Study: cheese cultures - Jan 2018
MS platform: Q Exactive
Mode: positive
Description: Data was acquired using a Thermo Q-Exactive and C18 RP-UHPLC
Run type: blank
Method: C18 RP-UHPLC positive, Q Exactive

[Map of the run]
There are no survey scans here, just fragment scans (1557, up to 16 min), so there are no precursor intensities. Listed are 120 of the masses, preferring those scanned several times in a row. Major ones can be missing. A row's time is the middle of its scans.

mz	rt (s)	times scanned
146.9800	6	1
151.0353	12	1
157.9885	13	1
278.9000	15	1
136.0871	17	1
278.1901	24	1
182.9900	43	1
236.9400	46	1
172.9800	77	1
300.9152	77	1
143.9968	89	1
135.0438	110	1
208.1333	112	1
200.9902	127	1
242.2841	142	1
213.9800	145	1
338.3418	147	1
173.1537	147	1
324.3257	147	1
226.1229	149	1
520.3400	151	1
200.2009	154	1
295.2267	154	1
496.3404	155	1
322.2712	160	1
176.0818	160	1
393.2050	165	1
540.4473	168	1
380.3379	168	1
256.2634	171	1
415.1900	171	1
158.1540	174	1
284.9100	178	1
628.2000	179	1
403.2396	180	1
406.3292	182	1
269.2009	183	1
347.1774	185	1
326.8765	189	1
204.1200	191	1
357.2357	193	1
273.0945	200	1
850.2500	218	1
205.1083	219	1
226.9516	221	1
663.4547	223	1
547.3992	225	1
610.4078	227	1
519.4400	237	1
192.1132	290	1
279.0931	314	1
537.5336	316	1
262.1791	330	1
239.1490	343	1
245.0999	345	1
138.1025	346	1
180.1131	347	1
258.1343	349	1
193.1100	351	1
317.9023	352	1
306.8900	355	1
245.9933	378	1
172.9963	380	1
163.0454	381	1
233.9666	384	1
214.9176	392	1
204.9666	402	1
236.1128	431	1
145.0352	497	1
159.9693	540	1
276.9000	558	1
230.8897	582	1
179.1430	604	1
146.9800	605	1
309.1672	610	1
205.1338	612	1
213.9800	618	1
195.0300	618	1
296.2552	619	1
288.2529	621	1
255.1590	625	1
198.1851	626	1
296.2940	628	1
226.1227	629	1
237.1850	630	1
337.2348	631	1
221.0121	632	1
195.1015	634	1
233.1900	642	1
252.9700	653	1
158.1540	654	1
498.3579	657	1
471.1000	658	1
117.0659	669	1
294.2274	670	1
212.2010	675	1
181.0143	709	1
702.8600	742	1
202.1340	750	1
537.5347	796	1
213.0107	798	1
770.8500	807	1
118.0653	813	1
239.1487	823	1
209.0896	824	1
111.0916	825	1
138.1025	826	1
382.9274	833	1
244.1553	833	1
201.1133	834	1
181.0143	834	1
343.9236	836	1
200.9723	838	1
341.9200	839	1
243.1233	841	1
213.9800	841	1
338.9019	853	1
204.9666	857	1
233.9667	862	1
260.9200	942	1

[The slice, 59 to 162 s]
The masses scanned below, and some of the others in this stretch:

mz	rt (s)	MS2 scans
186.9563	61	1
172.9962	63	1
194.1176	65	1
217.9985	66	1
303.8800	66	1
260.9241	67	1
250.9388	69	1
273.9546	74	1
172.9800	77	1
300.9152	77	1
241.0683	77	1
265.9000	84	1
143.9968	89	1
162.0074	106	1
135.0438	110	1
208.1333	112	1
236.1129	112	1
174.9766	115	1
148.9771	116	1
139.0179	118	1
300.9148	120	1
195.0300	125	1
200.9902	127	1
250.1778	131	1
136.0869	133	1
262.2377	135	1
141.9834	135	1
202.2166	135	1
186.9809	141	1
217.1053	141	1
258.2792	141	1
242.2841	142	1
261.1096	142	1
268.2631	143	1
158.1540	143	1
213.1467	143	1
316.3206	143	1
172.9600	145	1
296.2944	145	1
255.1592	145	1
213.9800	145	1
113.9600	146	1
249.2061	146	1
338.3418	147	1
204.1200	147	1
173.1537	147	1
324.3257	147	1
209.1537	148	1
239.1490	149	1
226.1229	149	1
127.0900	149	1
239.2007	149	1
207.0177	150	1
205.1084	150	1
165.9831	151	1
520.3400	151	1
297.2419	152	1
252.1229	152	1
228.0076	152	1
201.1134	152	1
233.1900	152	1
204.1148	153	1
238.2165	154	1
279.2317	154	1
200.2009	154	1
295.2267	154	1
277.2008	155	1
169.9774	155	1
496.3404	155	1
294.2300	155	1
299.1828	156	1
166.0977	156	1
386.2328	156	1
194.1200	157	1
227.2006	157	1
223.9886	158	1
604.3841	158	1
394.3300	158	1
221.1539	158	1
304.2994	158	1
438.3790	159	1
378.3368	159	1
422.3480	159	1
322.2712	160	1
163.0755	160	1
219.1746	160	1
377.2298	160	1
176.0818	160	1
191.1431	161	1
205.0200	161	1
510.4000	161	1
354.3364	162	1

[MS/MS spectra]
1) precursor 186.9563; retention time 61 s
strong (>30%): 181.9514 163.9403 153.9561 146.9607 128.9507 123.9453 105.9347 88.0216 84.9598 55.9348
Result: Likely inorganic or metal-containing ion.

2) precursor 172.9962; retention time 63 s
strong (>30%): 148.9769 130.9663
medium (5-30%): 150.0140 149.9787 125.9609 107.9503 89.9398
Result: Likely inorganic or metal-containing ion.

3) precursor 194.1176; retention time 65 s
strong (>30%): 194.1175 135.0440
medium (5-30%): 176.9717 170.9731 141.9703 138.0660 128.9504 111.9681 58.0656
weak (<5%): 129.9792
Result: Composition C11H16NO2+; not identified further.
Structure candidates, most likely first:
0.06 4-[2-(methylamino)propyl]benzoic acid, CNC(C)Cc1ccc(C(=O)O)cc1 as [M+H]+
0.06 3,4-Methylenedioxy-N-methylamphetamine (MDMA), CNC(C)Cc1ccc2c(c1)OCO2 as [M+H]+
0.05 (4-carboxyphenyl)methyl-trimethylazanium, C[N+](C)(C)Cc1ccc(C(=O)O)cc1 as [M]+
0.83 none of these
Assigned peaks:
194.1175: C11H16NO2+ precursor
135.0440: C8H7O2+ (loss of C3H9N)
58.0656: C3H8N+

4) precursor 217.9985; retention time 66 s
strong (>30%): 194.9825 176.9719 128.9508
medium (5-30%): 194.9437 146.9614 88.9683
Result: Likely inorganic or metal-containing ion.

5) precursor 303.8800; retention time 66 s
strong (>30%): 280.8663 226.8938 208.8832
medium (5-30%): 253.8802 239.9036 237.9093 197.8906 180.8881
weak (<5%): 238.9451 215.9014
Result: Likely inorganic or metal-containing ion.

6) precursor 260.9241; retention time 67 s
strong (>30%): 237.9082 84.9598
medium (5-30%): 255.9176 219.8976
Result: Likely inorganic or metal-containing ion.

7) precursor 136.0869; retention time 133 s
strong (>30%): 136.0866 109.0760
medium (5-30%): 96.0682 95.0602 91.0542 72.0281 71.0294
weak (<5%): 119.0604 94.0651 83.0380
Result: Composition C7H10N3+; not identified further.
Assigned peaks:
136.0866: C7H10N3+ precursor
119.0604: C7H7N2+ (loss of NH3)
109.0760: C6H9N2+ (loss of HCN)
95.0602: C5H7N2+ (loss of C2H3N)
94.0651: C6H8N+ (loss of CH2N2)

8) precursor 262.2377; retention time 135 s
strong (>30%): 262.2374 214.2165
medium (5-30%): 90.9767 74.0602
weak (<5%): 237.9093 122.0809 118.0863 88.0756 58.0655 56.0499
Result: Composition C14H32NO3+; not identified further.
Structure candidates for C14H32NO3 [M]+, most likely first:
0.15 CCCCCCCCCC[N+](O)(CCO)CCO (in silico)
0.85 none of these
Assigned peaks:
262.2374: C14H32NO3+ precursor
214.2165: C13H28NO+ (loss of CH4O2)
122.0809: C4H12NO3+
118.0863: C5H12NO2+
88.0756: C4H10NO+
74.0602: C3H8NO+
58.0655: C3H8N+
56.0499: C3H6N+

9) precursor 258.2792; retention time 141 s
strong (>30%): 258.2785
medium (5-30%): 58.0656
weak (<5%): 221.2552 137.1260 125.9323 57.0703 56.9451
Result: Composition C16H36NO+; not identified further.
Assigned peaks:
258.2785: C16H36NO+ precursor
58.0656: C3H8N+
57.0703: C4H9+

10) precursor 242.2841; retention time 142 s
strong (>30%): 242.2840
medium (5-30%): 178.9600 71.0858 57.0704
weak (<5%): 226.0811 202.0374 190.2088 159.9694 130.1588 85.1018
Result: Composition C16H36N+; not identified further. Class: Organonitrogen compounds.
Assigned peaks:
242.2840: C16H36N+ precursor
130.1588: C8H20N+
85.1018: C6H13+
71.0858: C5H11+
57.0704: C4H9+

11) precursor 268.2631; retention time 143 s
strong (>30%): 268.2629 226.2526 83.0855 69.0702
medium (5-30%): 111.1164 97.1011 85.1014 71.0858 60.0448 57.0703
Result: Composition C17H34NO+; not identified further.
Structure candidates, most likely first:
0.08 CCCCCCCCCCCCCC(O)CNC(C)=O as [M+H-H2O]+ (in silico)
0.05 CCCCCCCCCCCCC(O)C(C)NC(C)=O as [M+H-H2O]+ (in silico)
0.04 N-[(E)-pentadec-2-enyl]acetamide, CCCCCCCCCCCCC=CCNC(C)=O as [M+H]+
0.83 none of these
Assigned peaks:
268.2629: C17H34NO+ precursor
226.2526: C15H32N+ (loss of C2H2O)
111.1164: C8H15+
97.1011: C7H13+
85.1014: C6H13+
83.0855: C6H11+
71.0858: C5H11+
69.0702: C5H9+
60.0448: C2H6NO+
57.0703: C4H9+

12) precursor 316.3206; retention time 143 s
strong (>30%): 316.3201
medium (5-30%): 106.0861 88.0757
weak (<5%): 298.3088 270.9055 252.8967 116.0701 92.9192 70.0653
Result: Composition C19H42NO2+; not identified further.
Assigned peaks:
316.3201: C19H42NO2+ precursor
298.3088: C19H40NO+ (loss of H2O)

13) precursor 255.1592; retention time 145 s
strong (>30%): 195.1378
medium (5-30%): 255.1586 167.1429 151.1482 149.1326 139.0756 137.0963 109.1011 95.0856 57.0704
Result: Ion C14H23O4+, likely [M+H]+ of C14H22O4; structure open.
Assigned peaks:
255.1586: C14H23O4+ precursor
195.1378: C12H19O2+ (loss of C2H4O2)
167.1429: C11H19O+ (loss of C3H4O3)
151.1482: C11H19+
149.1326: C11H17+
139.0756: C8H11O2+
137.0963: C9H13O+
109.1011: C8H13+
95.0856: C7H11+
57.0704: C4H9+

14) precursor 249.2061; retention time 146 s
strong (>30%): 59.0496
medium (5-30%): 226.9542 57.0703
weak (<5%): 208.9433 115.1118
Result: Ion C13H29O4+, likely [M+H]+ of C13H28O4; structure open. Class: Organooxygen compounds.
Structure candidates for C13H28O4 [M+H]+, most likely first:
0.11 Tri(propylene glycol) butyl ether, CCCCOCC(C)OCC(C)OCC(C)O
0.04 2-[2-(2-butoxypropoxy)propoxy]propan-1-ol, CCCCOC(C)COC(C)COC(C)CO
0.03 3-[3-(3-butoxypropoxy)propoxy]propan-1-ol, CCCCOCCCOCCCOCCCO
0.82 none of these
Assigned peaks:
115.1118: C7H15O+
59.0496: C3H7O+
57.0703: C4H9+

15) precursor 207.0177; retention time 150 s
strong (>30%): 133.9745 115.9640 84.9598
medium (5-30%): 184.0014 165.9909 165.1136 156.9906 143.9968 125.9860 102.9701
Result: Likely inorganic or metal-containing ion.

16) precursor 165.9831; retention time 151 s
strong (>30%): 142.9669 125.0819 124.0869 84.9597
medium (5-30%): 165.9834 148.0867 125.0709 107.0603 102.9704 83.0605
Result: Formula: undetermined. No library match.

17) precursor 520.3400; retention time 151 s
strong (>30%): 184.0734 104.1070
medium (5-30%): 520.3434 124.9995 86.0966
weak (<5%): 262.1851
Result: [M+H]+ of LPC 18:2, C26H50NO7P (rule-based lipid annotation).
Assigned peaks:
520.3434: C26H51NO7P+ precursor
184.0734: C5H15NO4P+
124.9995: C2H6O4P+
104.1070: C5H14NO+
86.0966: C5H12N+

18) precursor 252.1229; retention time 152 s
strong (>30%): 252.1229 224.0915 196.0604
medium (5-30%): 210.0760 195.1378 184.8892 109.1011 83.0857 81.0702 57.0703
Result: Tentatively CCOC(=O)c1cc(C(=O)OCC)c(C)nc1C or a related isomer (C13H17NO4, [M+H]+). Class: Pyridines and derivatives.
Structure candidates for C13H17NO4 [M+H]+, most likely first:
0.40 CCOC(=O)c1cc(C(=O)OCC)c(C)nc1C
0.08 diethyl 2-ethylpyridine-3,5-dicarboxylate, CCOC(=O)c1cnc(CC)c(C(=O)OCC)c1
0.52 none of these
Assigned peaks:
252.1229: C13H18NO4+ precursor
224.0915: C11H14NO4+ (loss of C2H4)
210.0760: C10H12NO4+ (loss of C3H6)
196.0604: C9H10NO4+ (loss of C4H8)
109.1011: C8H13+
83.0857: C6H11+
81.0702: C6H9+
57.0703: C4H9+

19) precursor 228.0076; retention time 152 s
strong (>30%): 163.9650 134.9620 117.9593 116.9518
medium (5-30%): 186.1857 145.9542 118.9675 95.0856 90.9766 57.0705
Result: Likely inorganic or metal-containing ion.

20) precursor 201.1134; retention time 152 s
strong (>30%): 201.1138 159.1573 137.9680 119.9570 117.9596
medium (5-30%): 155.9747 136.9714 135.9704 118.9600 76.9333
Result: Likely inorganic or metal-containing ion.

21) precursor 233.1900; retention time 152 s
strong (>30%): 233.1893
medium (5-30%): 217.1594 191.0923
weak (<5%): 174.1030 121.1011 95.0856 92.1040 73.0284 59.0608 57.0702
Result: Ion C16H25O+, likely [M+H]+ of C16H24O; structure open.

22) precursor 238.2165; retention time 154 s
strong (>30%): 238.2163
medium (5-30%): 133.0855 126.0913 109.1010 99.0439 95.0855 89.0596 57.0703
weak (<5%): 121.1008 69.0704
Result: Tentative composition C15H28NO+. The call may need more than this one scan.
Assigned peaks:
238.2163: C15H28NO+ precursor
126.0913: C7H12NO+
121.1008: C9H13+
109.1010: C8H13+
95.0855: C7H11+
69.0704: C5H9+
57.0703: C4H9+

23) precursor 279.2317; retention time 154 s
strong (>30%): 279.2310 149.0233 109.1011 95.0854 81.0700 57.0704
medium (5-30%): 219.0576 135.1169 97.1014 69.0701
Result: Composition C18H31O2+; not identified further. Class: Fatty Acyls.
Assigned peaks:
279.2310: C18H31O2+ precursor
135.1169: C10H15+
109.1011: C8H13+
97.1014: C7H13+
95.0854: C7H11+
81.0700: C6H9+
69.0701: C5H9+
57.0704: C4H9+

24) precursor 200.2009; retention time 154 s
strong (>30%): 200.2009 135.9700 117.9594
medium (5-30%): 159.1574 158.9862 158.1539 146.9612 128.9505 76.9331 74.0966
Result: Ion C12H26NO+, likely [M+H]+ of C12H25NO; structure open. Some main peaks are unassigned, so the spectrum may be mixed.

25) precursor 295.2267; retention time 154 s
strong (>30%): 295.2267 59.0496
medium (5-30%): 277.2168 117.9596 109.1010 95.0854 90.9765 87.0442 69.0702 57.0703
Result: Composition C18H31O3+; not identified further.
Assigned peaks:
295.2267: C18H31O3+ precursor
277.2168: C18H29O2+ (loss of H2O)
109.1010: C8H13+
95.0854: C7H11+
87.0442: C4H7O2+
69.0702: C5H9+
59.0496: C3H7O+
57.0703: C4H9+

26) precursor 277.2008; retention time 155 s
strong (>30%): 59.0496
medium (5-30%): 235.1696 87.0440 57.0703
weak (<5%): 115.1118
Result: Ion C14H29O5+, likely [M+H]+ of C14H28O5; structure open.
Assigned peaks:
115.1118: C7H15O+
87.0440: C4H7O2+
59.0496: C3H7O+
57.0703: C4H9+

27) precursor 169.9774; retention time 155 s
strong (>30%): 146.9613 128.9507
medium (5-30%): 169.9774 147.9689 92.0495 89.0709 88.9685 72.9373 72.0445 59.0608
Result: Likely inorganic or metal-containing ion.

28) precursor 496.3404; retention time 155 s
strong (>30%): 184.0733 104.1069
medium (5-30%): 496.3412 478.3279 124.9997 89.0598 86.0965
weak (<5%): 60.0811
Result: Lipid: LPC 16:0 (C24H50NO7P, [M+H]+).
Assigned peaks:
496.3412: C24H51NO7P+ precursor
478.3279: C24H49NO6P+ (loss of H2O)
184.0733: C5H15NO4P+
124.9997: C2H6O4P+
104.1069: C5H14NO+
86.0965: C5H12N+
60.0811: C3H10N+

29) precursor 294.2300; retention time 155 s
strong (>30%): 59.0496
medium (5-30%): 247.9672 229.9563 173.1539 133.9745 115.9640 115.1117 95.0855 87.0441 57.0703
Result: Tentative composition C14H32NO5+.
Assigned peaks:
173.1539: C10H21O2+
115.1117: C7H15O+
95.0855: C7H11+
87.0441: C4H7O2+
59.0496: C3H7O+
57.0703: C4H9+

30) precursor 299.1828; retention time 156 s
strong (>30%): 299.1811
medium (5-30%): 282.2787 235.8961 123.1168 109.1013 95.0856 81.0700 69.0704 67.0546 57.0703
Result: Tentative composition C14H28NaO5+. This ion alone may not settle the call.
Assigned peaks:
299.1811: C14H28NaO5+ precursor
123.1168: C9H15+
109.1013: C8H13+
95.0856: C7H11+
81.0700: C6H9+
69.0704: C5H9+
67.0546: C5H7+
57.0703: C4H9+

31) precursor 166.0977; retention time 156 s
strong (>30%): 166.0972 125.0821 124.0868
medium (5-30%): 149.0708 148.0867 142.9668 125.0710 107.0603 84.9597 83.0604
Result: Ion C8H12N3O+, likely [M+H]+ of C8H11N3O; structure open.
Assigned peaks:
166.0972: C8H12N3O+ precursor
149.0708: C8H9N2O+ (loss of NH3)
148.0867: C8H10N3+ (loss of H2O)
125.0710: C6H9N2O+ (loss of C2H3N)
124.0868: C6H10N3+ (loss of C2H2O)
107.0603: C6H7N2+ (loss of C2H5NO)
83.0604: C4H7N2+ (loss of C4H5NO)

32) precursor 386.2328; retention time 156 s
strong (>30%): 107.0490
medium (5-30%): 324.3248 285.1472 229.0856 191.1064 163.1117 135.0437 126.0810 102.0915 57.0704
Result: Ion C23H32NO4+, likely [M+NH4]+ of C23H28O4; structure open. Class: Benzene and substituted derivatives.
Structure candidates for C23H28O4 [M+NH4]+, most likely first:
0.12 CC(C)(C)c1cc(C=O)cc(Cc2cc(C=O)cc(C(C)(C)C)c2O)c1O
0.03 CC(C)(C)c1cc(Cc2ccc(OC=O)c(C(C)(C)C)c2)ccc1OC=O (in silico)
0.85 none of these
Assigned peaks:
285.1472: C18H21O3+
229.0856: C14H13O3+
191.1064: C12H15O2+
163.1117: C11H15O+
135.0437: C8H7O2+
107.0490: C7H7O+
57.0704: C4H9+

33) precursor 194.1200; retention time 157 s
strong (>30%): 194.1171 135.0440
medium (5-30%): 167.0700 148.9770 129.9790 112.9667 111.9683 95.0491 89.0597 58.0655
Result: Ion C11H16NO2+, likely [M+H]+ of C11H15NO2; structure open.
Assigned peaks:
194.1171: C11H16NO2+ precursor
135.0440: C8H7O2+ (loss of C3H9N)
95.0491: C6H7O+ (loss of C5H9NO)
58.0655: C3H8N+

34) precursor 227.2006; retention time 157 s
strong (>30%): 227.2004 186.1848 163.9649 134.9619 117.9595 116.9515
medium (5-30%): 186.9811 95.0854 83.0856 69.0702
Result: Ion C14H27O2+, likely [M+H]+ of C14H26O2; structure open. Some main peaks are unassigned, so the spectrum may be mixed.

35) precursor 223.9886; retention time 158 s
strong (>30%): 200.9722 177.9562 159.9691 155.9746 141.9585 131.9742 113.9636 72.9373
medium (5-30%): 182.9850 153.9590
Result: Likely inorganic or metal-containing ion.

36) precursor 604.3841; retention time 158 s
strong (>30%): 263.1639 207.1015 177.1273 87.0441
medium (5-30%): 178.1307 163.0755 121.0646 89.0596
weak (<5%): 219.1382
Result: Likely Cc1cc(CCC(=O)OCCOCCOCCOC(=O)CCc2cc(C)c(O)c(C(C)(C)C)c2)cc(C(C)(C)C)c1O (C34H50O8, [M+NH4]+). Class: Benzene and substituted derivatives.
Structure candidates for C34H50O8 [M+NH4]+, most likely first:
0.85 Cc1cc(CCC(=O)OCCOCCOCCOC(=O)CCc2cc(C)c(O)c(C(C)(C)C)c2)cc(C(C)(C)C)c1O
0.15 none of these
Assigned peaks:
263.1639: C16H23O3+ (*CCOC(=O)CCc1cc(C)c(O)c(C(C)(C)C)c1)
219.1382: C14H19O2+ (*C(=O)CCc1cc(C)c(O)c(C(C)(C)C)c1)
207.1015: C12H15O3+
177.1273: C12H17O+ (*Cc1cc(C)c(O)c(C(C)(C)C)c1)
163.0755: C10H11O2+
121.0646: C8H9O+
87.0441: C4H7O2+

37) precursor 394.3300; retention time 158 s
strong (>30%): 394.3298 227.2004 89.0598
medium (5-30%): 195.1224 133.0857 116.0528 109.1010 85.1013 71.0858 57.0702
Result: Formula: undetermined. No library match.

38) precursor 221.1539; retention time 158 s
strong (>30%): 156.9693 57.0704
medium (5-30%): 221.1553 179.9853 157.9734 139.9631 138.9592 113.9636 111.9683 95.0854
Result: Tentative composition C14H21O2+. Some main peaks are unassigned, so the spectrum may be mixed.

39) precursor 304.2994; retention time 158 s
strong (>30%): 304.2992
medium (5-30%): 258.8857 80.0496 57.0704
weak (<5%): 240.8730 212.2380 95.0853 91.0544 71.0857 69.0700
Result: Composition C21H38N+; not identified further.
Assigned peaks:
304.2992: C21H38N+ precursor
212.2380: C14H30N+ (loss of C7H8)
95.0853: C7H11+
91.0544: C7H7+
80.0496: C5H6N+
71.0857: C5H11+
69.0700: C5H9+
57.0704: C4H9+

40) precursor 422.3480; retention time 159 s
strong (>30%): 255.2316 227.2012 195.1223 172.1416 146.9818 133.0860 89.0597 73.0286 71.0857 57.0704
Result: Tentative composition C22H48NO6+.
Structure candidates for C22H44O6 [M+NH4]+, most likely first:
0.43 2-[2-[2-(2-hydroxyethoxy)ethoxy]ethoxy]ethyl tetradecanoate, CCCCCCCCCCCCCC(=O)OCCOCCOCCOCCO
0.57 none of these
Assigned peaks:
227.2012: C14H27O2+
195.1223: C8H19O5+
73.0286: C3H5O2+
71.0857: C5H11+
57.0704: C4H9+

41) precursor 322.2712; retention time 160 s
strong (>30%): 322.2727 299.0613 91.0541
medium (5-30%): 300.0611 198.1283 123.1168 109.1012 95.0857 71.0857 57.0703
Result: Formula: undetermined. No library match.

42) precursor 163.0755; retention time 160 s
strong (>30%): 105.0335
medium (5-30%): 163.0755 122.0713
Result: Composition C10H11O2+; not identified further.
Structure candidates for C10H10O2 [M+H]+, most likely first:
0.41 Benzoylacetone, CC(=O)CC(=O)c1ccccc1
0.10 Allyl benzoate, C=CCOC(=O)c1ccccc1
0.49 none of these
Assigned peaks:
163.0755: C10H11O2+ precursor
105.0335: C7H5O+ (loss of C3H6O)

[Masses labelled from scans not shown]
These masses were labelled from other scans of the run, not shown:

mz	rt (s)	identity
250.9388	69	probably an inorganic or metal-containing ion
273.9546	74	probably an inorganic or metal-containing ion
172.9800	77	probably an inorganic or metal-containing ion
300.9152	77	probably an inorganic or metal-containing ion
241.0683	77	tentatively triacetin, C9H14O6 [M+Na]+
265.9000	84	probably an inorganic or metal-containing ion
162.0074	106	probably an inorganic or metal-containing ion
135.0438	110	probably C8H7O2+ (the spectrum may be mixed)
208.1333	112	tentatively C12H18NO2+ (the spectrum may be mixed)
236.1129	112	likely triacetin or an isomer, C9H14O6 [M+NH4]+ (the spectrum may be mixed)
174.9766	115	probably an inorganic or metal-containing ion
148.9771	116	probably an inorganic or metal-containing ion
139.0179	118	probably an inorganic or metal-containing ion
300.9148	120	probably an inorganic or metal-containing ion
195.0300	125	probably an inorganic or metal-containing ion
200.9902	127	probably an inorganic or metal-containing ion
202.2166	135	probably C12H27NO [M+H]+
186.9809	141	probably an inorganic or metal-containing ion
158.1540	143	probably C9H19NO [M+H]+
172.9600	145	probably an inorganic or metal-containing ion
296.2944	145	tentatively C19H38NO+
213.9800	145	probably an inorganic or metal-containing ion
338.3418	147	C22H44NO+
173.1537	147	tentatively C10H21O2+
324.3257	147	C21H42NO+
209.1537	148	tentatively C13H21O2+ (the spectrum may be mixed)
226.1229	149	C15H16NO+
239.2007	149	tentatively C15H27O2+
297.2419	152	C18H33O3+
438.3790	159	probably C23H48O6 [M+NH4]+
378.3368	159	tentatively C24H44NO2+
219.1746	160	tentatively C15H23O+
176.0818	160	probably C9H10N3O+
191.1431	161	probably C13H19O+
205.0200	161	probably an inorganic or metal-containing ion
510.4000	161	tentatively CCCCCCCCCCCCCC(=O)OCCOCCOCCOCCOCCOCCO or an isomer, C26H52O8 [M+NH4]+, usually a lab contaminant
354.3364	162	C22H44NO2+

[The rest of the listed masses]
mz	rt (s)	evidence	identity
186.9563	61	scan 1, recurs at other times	probably an inorganic or metal-containing ion (perhaps background, or a peak's tail)
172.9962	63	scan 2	probably an inorganic or metal-containing ion
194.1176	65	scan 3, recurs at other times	C11H16NO2+ (perhaps background, or a peak's tail)
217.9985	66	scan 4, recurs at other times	probably an inorganic or metal-containing ion (perhaps background, or a peak's tail)
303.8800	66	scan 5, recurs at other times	probably an inorganic or metal-containing ion (perhaps background, or a peak's tail)
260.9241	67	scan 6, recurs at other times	probably an inorganic or metal-containing ion (perhaps background, or a peak's tail)
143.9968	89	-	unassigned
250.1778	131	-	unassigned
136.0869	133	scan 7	C7H10N3+
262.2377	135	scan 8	C14H32NO3+
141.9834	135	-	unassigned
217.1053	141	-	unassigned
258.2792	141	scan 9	C16H36NO+
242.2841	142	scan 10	C16H36N+
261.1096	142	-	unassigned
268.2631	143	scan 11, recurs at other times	C17H34NO+ (perhaps background, or a peak's tail)
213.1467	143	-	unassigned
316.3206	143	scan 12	C19H42NO2+
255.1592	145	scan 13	probably C14H22O4 [M+H]+
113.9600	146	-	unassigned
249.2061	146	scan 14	probably C13H28O4 [M+H]+
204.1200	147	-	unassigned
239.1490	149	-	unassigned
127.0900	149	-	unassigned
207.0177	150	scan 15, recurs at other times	probably an inorganic or metal-containing ion (perhaps background, or a peak's tail)
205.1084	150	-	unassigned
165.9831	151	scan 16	unassigned
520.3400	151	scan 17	LPC 18:2, C26H50NO7P [M+H]+
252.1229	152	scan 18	tentatively CCOC(=O)c1cc(C(=O)OCC)c(C)nc1C or an isomer, C13H17NO4 [M+H]+
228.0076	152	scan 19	probably an inorganic or metal-containing ion
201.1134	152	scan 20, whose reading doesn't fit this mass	unassigned
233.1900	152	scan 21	probably C16H24O [M+H]+
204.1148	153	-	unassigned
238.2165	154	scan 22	tentatively C15H28NO+
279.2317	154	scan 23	C18H31O2+
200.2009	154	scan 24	probably C12H25NO [M+H]+ (the spectrum may be mixed)
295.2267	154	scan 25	C18H31O3+
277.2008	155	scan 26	probably C14H28O5 [M+H]+
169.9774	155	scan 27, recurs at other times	probably an inorganic or metal-containing ion (perhaps background, or a peak's tail)
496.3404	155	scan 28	LPC 16:0, C24H50NO7P [M+H]+
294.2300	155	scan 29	tentatively C14H32NO5+
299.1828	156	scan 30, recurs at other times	tentatively C14H28NaO5+ (perhaps background, or a peak's tail)
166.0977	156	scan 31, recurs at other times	probably C8H11N3O [M+H]+ (perhaps background, or a peak's tail)
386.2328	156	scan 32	probably C23H28O4 [M+NH4]+
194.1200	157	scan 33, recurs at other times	probably C11H15NO2 [M+H]+ (perhaps background, or a peak's tail)
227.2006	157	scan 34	probably C14H26O2 [M+H]+ (the spectrum may be mixed)
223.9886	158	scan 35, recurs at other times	probably an inorganic or metal-containing ion (perhaps background, or a peak's tail)
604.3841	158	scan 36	likely Cc1cc(CCC(=O)OCCOCCOCCOC(=O)CCc2cc(C)c(O)c(C(C)(C)C)c2)cc(C(C)(C)C)c1O, C34H50O8 [M+NH4]+, usually a lab contaminant
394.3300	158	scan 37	unassigned
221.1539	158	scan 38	tentatively C14H21O2+ (the spectrum may be mixed)
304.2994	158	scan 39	C21H38N+
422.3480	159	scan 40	tentatively C22H48NO6+
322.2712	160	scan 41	unassigned
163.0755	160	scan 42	C10H11O2+
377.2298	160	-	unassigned